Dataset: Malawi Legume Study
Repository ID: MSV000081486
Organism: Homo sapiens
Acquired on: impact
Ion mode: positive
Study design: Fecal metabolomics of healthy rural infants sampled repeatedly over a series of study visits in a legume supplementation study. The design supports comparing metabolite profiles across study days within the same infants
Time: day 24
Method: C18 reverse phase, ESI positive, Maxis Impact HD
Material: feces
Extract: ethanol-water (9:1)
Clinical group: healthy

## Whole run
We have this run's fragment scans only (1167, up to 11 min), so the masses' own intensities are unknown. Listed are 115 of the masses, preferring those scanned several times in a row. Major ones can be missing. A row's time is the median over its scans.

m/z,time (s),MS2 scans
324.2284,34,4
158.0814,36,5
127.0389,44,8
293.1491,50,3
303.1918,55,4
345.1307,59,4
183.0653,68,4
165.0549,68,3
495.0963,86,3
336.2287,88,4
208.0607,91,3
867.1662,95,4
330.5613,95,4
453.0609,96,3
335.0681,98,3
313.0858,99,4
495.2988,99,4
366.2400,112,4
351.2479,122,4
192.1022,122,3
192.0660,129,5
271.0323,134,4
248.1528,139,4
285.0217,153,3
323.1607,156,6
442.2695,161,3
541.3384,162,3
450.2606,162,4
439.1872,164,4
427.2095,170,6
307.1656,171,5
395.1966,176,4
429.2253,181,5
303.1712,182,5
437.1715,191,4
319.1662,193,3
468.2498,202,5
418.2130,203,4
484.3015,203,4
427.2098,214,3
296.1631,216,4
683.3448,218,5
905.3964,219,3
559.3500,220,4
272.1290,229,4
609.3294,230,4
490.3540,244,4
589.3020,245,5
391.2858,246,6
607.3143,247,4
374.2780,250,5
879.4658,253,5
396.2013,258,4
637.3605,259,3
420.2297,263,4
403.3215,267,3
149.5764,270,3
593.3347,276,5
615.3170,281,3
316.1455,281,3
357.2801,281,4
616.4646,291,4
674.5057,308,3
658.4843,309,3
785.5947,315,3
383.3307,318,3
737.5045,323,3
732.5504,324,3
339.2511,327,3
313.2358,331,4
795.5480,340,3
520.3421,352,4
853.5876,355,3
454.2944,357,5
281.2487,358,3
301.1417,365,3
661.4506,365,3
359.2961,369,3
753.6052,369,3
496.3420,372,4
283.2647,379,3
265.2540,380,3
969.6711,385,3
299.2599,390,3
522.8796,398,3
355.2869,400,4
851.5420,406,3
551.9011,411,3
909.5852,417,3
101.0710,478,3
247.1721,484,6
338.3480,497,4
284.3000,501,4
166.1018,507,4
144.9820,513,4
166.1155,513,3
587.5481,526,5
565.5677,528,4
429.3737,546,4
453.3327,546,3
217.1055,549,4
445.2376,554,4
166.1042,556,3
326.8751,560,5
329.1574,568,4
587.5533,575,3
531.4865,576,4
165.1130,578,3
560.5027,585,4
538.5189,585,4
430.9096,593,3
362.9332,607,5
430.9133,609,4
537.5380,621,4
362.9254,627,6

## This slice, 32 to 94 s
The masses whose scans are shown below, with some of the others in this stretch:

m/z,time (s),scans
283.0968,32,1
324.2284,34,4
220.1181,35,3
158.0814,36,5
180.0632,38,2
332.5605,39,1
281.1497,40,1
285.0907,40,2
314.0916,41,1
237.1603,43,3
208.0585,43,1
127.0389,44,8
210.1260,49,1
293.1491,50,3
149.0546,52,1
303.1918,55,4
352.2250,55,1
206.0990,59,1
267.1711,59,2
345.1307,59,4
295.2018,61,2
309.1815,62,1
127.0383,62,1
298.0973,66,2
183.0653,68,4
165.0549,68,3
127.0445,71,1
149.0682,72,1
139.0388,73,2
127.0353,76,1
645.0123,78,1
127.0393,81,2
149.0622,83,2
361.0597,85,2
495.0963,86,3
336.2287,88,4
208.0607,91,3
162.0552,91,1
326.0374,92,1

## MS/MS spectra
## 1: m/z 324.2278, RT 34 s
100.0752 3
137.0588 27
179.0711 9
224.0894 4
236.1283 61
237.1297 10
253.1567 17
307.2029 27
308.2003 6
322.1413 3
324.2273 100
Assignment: C17H30N3O3+; most likely C17H29N3O3 as [M+H]+. No structure assigned. Estimated probability 0.89.
Structure candidates for C17H29N3O3 [M+H]+, most likely first:
  COc1cc(CCC(=O)NCCCNCCCCN)ccc1O (in silico), p=7%
  COc1ccc(CCC(=O)NCCCNCCCCN)cc1O (in silico), p=4%
  COc1cc(CCC(=O)NCCCCNCCCN)ccc1O (in silico), p=3%
  other, p=86%
Peak assignments:
  324.2273: precursor
  307.2029: C17H27N2O3+ (loss of NH3)
  253.1567: C13H21N2O3+ (loss of C4H9N)
  236.1283: C13H18NO3+ (loss of C4H12N2)
  179.0711: C10H11O3+ (loss of C7H19N3)
  137.0588: C8H9O2+ (loss of C9H21N3O)
  100.0752: C5H10NO+

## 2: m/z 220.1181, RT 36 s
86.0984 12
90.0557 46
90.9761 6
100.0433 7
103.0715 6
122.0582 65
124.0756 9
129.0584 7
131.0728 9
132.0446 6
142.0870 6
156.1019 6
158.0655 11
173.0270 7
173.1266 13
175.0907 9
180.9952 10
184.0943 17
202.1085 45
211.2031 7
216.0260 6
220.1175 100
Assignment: [M+H]+ of C9H17NO5, probably pantothenic acid, CC(C)(CO)C(O)C(=O)NCCC(=O)O. Estimated probability 0.83.
Structure candidates for C9H17NO5 [M+H]+, most likely first:
  pantothenic acid, CC(C)(CO)C(O)C(=O)NCCC(=O)O, p=83%
  other, p=17%
Peak assignments:
  220.1175: precursor
  202.1085: C9H16NO4+ (loss of H2O)
  156.1019: C8H14NO2+ (loss of CH2O2 + H2O)
  142.0870: C7H12NO2+ (loss of C2H6O3)
  132.0446: C8H6NO+
  124.0756: C7H10NO+
  90.0557: C3H8NO2+ (loss of C6H10O3)

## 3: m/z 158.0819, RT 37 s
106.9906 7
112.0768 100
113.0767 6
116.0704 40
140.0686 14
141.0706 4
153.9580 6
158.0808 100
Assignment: [M+H]+ of C7H11NO3, probably N-acetylproline, CC(=O)N1CCCC1C(=O)O. Estimated probability 0.88. Likely class: Carboxylic acids and derivatives. This scan alone may not settle the call.
Structure candidates for C7H11NO3 [M+H]+, most likely first:
  N-acetylproline, CC(=O)N1CCCC1C(=O)O, p=88%
  other, p=12%
Peak assignments:
  158.0808: precursor
  116.0704: C5H10NO2+ (loss of C2H2O)
  112.0768: C6H10NO+ (loss of CH2O2)

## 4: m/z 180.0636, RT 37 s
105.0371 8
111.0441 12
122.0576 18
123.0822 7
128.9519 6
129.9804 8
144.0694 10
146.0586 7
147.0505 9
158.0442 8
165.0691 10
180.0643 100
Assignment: Appears at about the same time as scan 3, and the two masses fit one molecule, C7H11NO3, as [M+H]+ there and [M+Na]+ here. That would make the ion C7H11NNaO3+.

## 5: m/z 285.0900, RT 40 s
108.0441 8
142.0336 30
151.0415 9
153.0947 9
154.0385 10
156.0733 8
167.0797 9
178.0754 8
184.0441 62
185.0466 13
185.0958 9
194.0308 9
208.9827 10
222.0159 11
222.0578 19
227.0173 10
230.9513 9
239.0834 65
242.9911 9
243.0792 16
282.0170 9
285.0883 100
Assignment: C12H17N2O4S+; most likely C12H16N2O4S as [M+H]+. No structure assigned. Estimated probability 0.87. Likely class: Carboxylic acids and derivatives. This scan alone may not settle the call.
Structure candidates for C12H16N2O4S [M+H]+, most likely first:
  CC(=O)Nc1ccc(O)c(SCCC(N)C(=O)O)c1 (in silico), p=16%
  other, p=84%
Peak assignments:
  285.0883: precursor
  243.0792: C10H15N2O3S+ (loss of C2H2O)
  239.0834: C11H15N2O2S+ (loss of CH2O2)
  222.0578: C11H12NO2S+ (loss of CH5NO2)
  184.0441: C8H10NO2S+ (loss of C4H7NO2)
  108.0441: C6H6NO+ (loss of C6H11NO3S)

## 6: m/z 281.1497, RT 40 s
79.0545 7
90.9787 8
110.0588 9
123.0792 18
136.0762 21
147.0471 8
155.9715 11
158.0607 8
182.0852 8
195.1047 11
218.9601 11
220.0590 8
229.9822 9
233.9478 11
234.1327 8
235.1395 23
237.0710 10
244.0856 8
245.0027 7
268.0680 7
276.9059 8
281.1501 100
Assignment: The ion is C14H21N2O4+. This scan alone may not settle the call.

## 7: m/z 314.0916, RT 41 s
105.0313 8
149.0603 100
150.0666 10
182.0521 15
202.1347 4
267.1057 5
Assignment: No confident match or formula.

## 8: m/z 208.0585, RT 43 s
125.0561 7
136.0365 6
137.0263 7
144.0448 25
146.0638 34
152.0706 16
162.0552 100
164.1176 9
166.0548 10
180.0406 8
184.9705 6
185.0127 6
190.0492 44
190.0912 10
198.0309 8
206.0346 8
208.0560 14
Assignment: The ion is C10H10NO4+. Estimated probability 0.91.
Peak assignments:
  190.0492: C10H8NO3+ (loss of H2O)
  162.0552: C9H8NO2+ (loss of CH2O2)
  152.0706: C8H10NO2+ (loss of C2O2)
  144.0448: C9H6NO+ (loss of CH2O2 + H2O)

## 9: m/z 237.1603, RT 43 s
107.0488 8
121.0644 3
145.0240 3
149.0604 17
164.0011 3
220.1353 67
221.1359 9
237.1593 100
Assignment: The ion is C13H21N2O2+. This scan alone may not settle the call.

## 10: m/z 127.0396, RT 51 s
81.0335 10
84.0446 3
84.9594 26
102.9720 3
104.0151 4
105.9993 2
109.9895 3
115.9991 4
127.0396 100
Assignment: Best ion formula, uncertain: C6H7O3+. This scan alone may not settle the call.

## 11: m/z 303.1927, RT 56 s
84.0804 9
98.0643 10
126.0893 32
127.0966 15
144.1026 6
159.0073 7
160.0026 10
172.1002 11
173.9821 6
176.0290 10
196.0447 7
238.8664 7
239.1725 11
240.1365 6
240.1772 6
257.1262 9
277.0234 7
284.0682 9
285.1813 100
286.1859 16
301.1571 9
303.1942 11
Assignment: C14H27N2O5+; most likely C14H26N2O5 as [M+H]+. No structure assigned. This scan alone may not settle the call. Estimated probability 0.72.
Peak assignments:
  303.1942: precursor
  285.1813: C14H25N2O4+ (loss of H2O)
  144.1026: C7H14NO2+ (loss of C7H13NO3)
  84.0804: C5H10N+

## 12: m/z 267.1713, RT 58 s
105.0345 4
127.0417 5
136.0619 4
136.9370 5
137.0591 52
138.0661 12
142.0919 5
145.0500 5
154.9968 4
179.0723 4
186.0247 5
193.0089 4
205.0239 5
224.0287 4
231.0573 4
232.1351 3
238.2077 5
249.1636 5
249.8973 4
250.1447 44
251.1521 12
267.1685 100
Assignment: Best ion formula, uncertain: C14H23N2O3+. Estimated probability 0.77.
Structure candidates for C14H22N2O3 [M+H]+, most likely first:
  COc1cc(CCC(=O)NCCCCN)ccc1O, p=18%
  other, p=82%
Peak assignments:
  267.1685: precursor
  250.1447: C14H20NO3+ (loss of NH3)
  232.1351: C14H18NO2+ (loss of H2O + NH3)
  137.0591: C8H9O2+ (loss of C6H14N2O)
  105.0345: C7H5O+ (loss of C7H18N2O2)

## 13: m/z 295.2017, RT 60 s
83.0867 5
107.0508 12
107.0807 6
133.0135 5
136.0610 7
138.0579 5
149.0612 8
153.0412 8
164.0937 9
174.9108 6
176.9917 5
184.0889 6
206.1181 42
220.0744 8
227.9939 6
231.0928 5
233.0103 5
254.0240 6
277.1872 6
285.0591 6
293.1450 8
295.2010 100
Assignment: Best ion formula, uncertain: C16H27N2O3+.

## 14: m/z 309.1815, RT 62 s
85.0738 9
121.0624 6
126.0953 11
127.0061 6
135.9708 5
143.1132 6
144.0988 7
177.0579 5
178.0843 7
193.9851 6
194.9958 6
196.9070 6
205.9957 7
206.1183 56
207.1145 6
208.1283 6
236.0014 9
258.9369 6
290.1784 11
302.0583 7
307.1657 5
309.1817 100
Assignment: C16H25N2O4+; most likely C16H24N2O4 as [M+H]+. No structure assigned.

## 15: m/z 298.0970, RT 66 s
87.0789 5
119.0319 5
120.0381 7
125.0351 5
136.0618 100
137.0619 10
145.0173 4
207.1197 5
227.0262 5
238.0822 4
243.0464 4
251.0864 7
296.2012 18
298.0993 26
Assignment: C11H16N5O3S+; most likely C11H15N5O3S as [M+H]+. No structure assigned. Estimated probability 0.87.
Peak assignments:
  298.0993: precursor
  136.0618: C5H6N5+ (loss of C6H10O3S)
  125.0351: C5H5N2O2+ (loss of C6H11N3OS)

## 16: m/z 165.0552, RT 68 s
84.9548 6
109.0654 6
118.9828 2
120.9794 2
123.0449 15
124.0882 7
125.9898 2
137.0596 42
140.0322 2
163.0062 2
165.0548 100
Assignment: The ion is C9H9O3+. This scan alone may not settle the call. Estimated probability 0.90.
Peak assignments:
  165.0548: precursor
  137.0596: C8H9O2+ (loss of CO)
  123.0449: C7H7O2+ (loss of C2H2O)
  109.0654: C7H9O+ (loss of C2O2)

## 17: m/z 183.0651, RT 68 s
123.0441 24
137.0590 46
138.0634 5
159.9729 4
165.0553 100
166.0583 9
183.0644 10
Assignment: C9H11O4+; most likely C9H10O4 as [M+H]+. No structure assigned. This scan alone may not settle the call. Estimated probability 0.93.
Peak assignments:
  183.0644: precursor
  165.0553: C9H9O3+ (loss of H2O)
  137.0590: C8H9O2+ (loss of CH2O2)
  123.0441: C7H7O2+ (loss of C2H4O2)

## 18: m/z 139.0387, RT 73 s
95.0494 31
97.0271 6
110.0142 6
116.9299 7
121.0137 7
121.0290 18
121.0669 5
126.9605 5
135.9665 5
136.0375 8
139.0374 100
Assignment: Mass differences fit H2O to 121.0290, C2H2O to 97.0271, CO2 to 95.0494. Candidate ion formulas, none certain: C7H7O3+, score 0.90. Assuming C7H7O3+: fragment formulas: 121.0290 C7H5O2+, 95.0494 C6H7O+.

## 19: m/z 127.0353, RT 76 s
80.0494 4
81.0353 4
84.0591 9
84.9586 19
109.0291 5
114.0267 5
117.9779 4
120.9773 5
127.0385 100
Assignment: No annotation.

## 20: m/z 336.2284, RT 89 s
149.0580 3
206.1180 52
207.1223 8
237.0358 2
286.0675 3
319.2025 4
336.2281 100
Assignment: C18H30N3O3+; most likely C18H29N3O3 as [M+H]+. No structure assigned. This scan alone may not settle the call. Estimated probability 0.79.
Peak assignments:
  336.2281: precursor
  319.2025: C18H27N2O3+ (loss of NH3)
  206.1180: C12H16NO2+ (loss of C6H14N2O)

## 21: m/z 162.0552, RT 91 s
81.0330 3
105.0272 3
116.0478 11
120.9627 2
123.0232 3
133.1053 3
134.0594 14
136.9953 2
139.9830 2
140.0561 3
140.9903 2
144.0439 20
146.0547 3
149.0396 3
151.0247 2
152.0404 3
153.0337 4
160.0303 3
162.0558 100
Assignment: The ion is C9H8NO2+. Possibly formed in the source.

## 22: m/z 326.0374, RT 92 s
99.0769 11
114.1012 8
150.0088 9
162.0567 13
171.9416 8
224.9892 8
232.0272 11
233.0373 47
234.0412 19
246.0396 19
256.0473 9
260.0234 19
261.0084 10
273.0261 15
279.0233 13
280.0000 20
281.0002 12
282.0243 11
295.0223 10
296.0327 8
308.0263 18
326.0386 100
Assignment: [M+H]+ of C11H11N5O3S2, probably Urothion, CSc1c(C(O)CO)sc2nc3nc(N)[nH]c(=O)c3nc12.

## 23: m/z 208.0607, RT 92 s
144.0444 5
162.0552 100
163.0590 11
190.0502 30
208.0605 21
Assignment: The ion is C10H10NO4+. Estimated probability 1.00.
Peak assignments:
  208.0605: precursor
  190.0502: C10H8NO3+ (loss of H2O)
  162.0552: C9H8NO2+ (loss of CH2O2)
  144.0444: C9H6NO+ (loss of CH2O2 + H2O)

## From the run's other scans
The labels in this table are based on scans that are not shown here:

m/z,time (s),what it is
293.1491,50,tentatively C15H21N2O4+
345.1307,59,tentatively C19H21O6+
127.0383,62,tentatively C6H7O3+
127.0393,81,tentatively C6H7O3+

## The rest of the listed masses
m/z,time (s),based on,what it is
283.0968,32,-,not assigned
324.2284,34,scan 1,probably C17H29N3O3 [M+H]+
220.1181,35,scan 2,"likely pantothenic acid, C9H17NO5 [M+H]+"
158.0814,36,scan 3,"likely N-acetylproline, C7H11NO3 [M+H]+"
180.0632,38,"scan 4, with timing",probably [M+Na]+ of the molecule that gives 158.0814 (likely N-acetylproline)
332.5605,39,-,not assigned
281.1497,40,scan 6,probably C14H21N2O4+
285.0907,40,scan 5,probably C12H16N2O4S [M+H]+
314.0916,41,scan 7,not assigned
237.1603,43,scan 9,probably C13H21N2O2+
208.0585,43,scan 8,C10H10NO4+
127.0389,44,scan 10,tentatively C6H7O3+
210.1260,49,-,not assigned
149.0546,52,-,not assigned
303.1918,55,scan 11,probably C14H26N2O5 [M+H]+
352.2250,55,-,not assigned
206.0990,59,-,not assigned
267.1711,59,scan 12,tentatively C14H23N2O3+
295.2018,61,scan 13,tentatively C16H27N2O3+
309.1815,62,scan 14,probably C16H24N2O4 [M+H]+
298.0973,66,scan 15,probably C11H15N5O3S [M+H]+
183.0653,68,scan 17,probably C9H10O4 [M+H]+
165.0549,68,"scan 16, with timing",probably [M+H-H2O]+ of the molecule that gives 183.0653 (C9H10O4)
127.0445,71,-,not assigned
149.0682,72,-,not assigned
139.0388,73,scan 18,not assigned
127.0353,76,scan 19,not assigned
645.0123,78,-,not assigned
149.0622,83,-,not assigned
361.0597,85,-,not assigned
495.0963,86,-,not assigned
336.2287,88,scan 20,probably C18H29N3O3 [M+H]+
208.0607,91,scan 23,C10H10NO4+
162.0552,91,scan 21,probably C9H8NO2+
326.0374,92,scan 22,"likely Urothion, C11H11N5O3S2 [M+H]+"

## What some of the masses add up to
- At 36 s, 2 masses probably come from one molecule, likely N-acetylproline (C7H11NO3): 158.0814 [M+H]+ and 180.0632 [M+Na]+.
- At 68 s, 2 masses probably come from one molecule, C9H10O4: 183.0653 [M+H]+ and 165.0549 [M+H-H2O]+.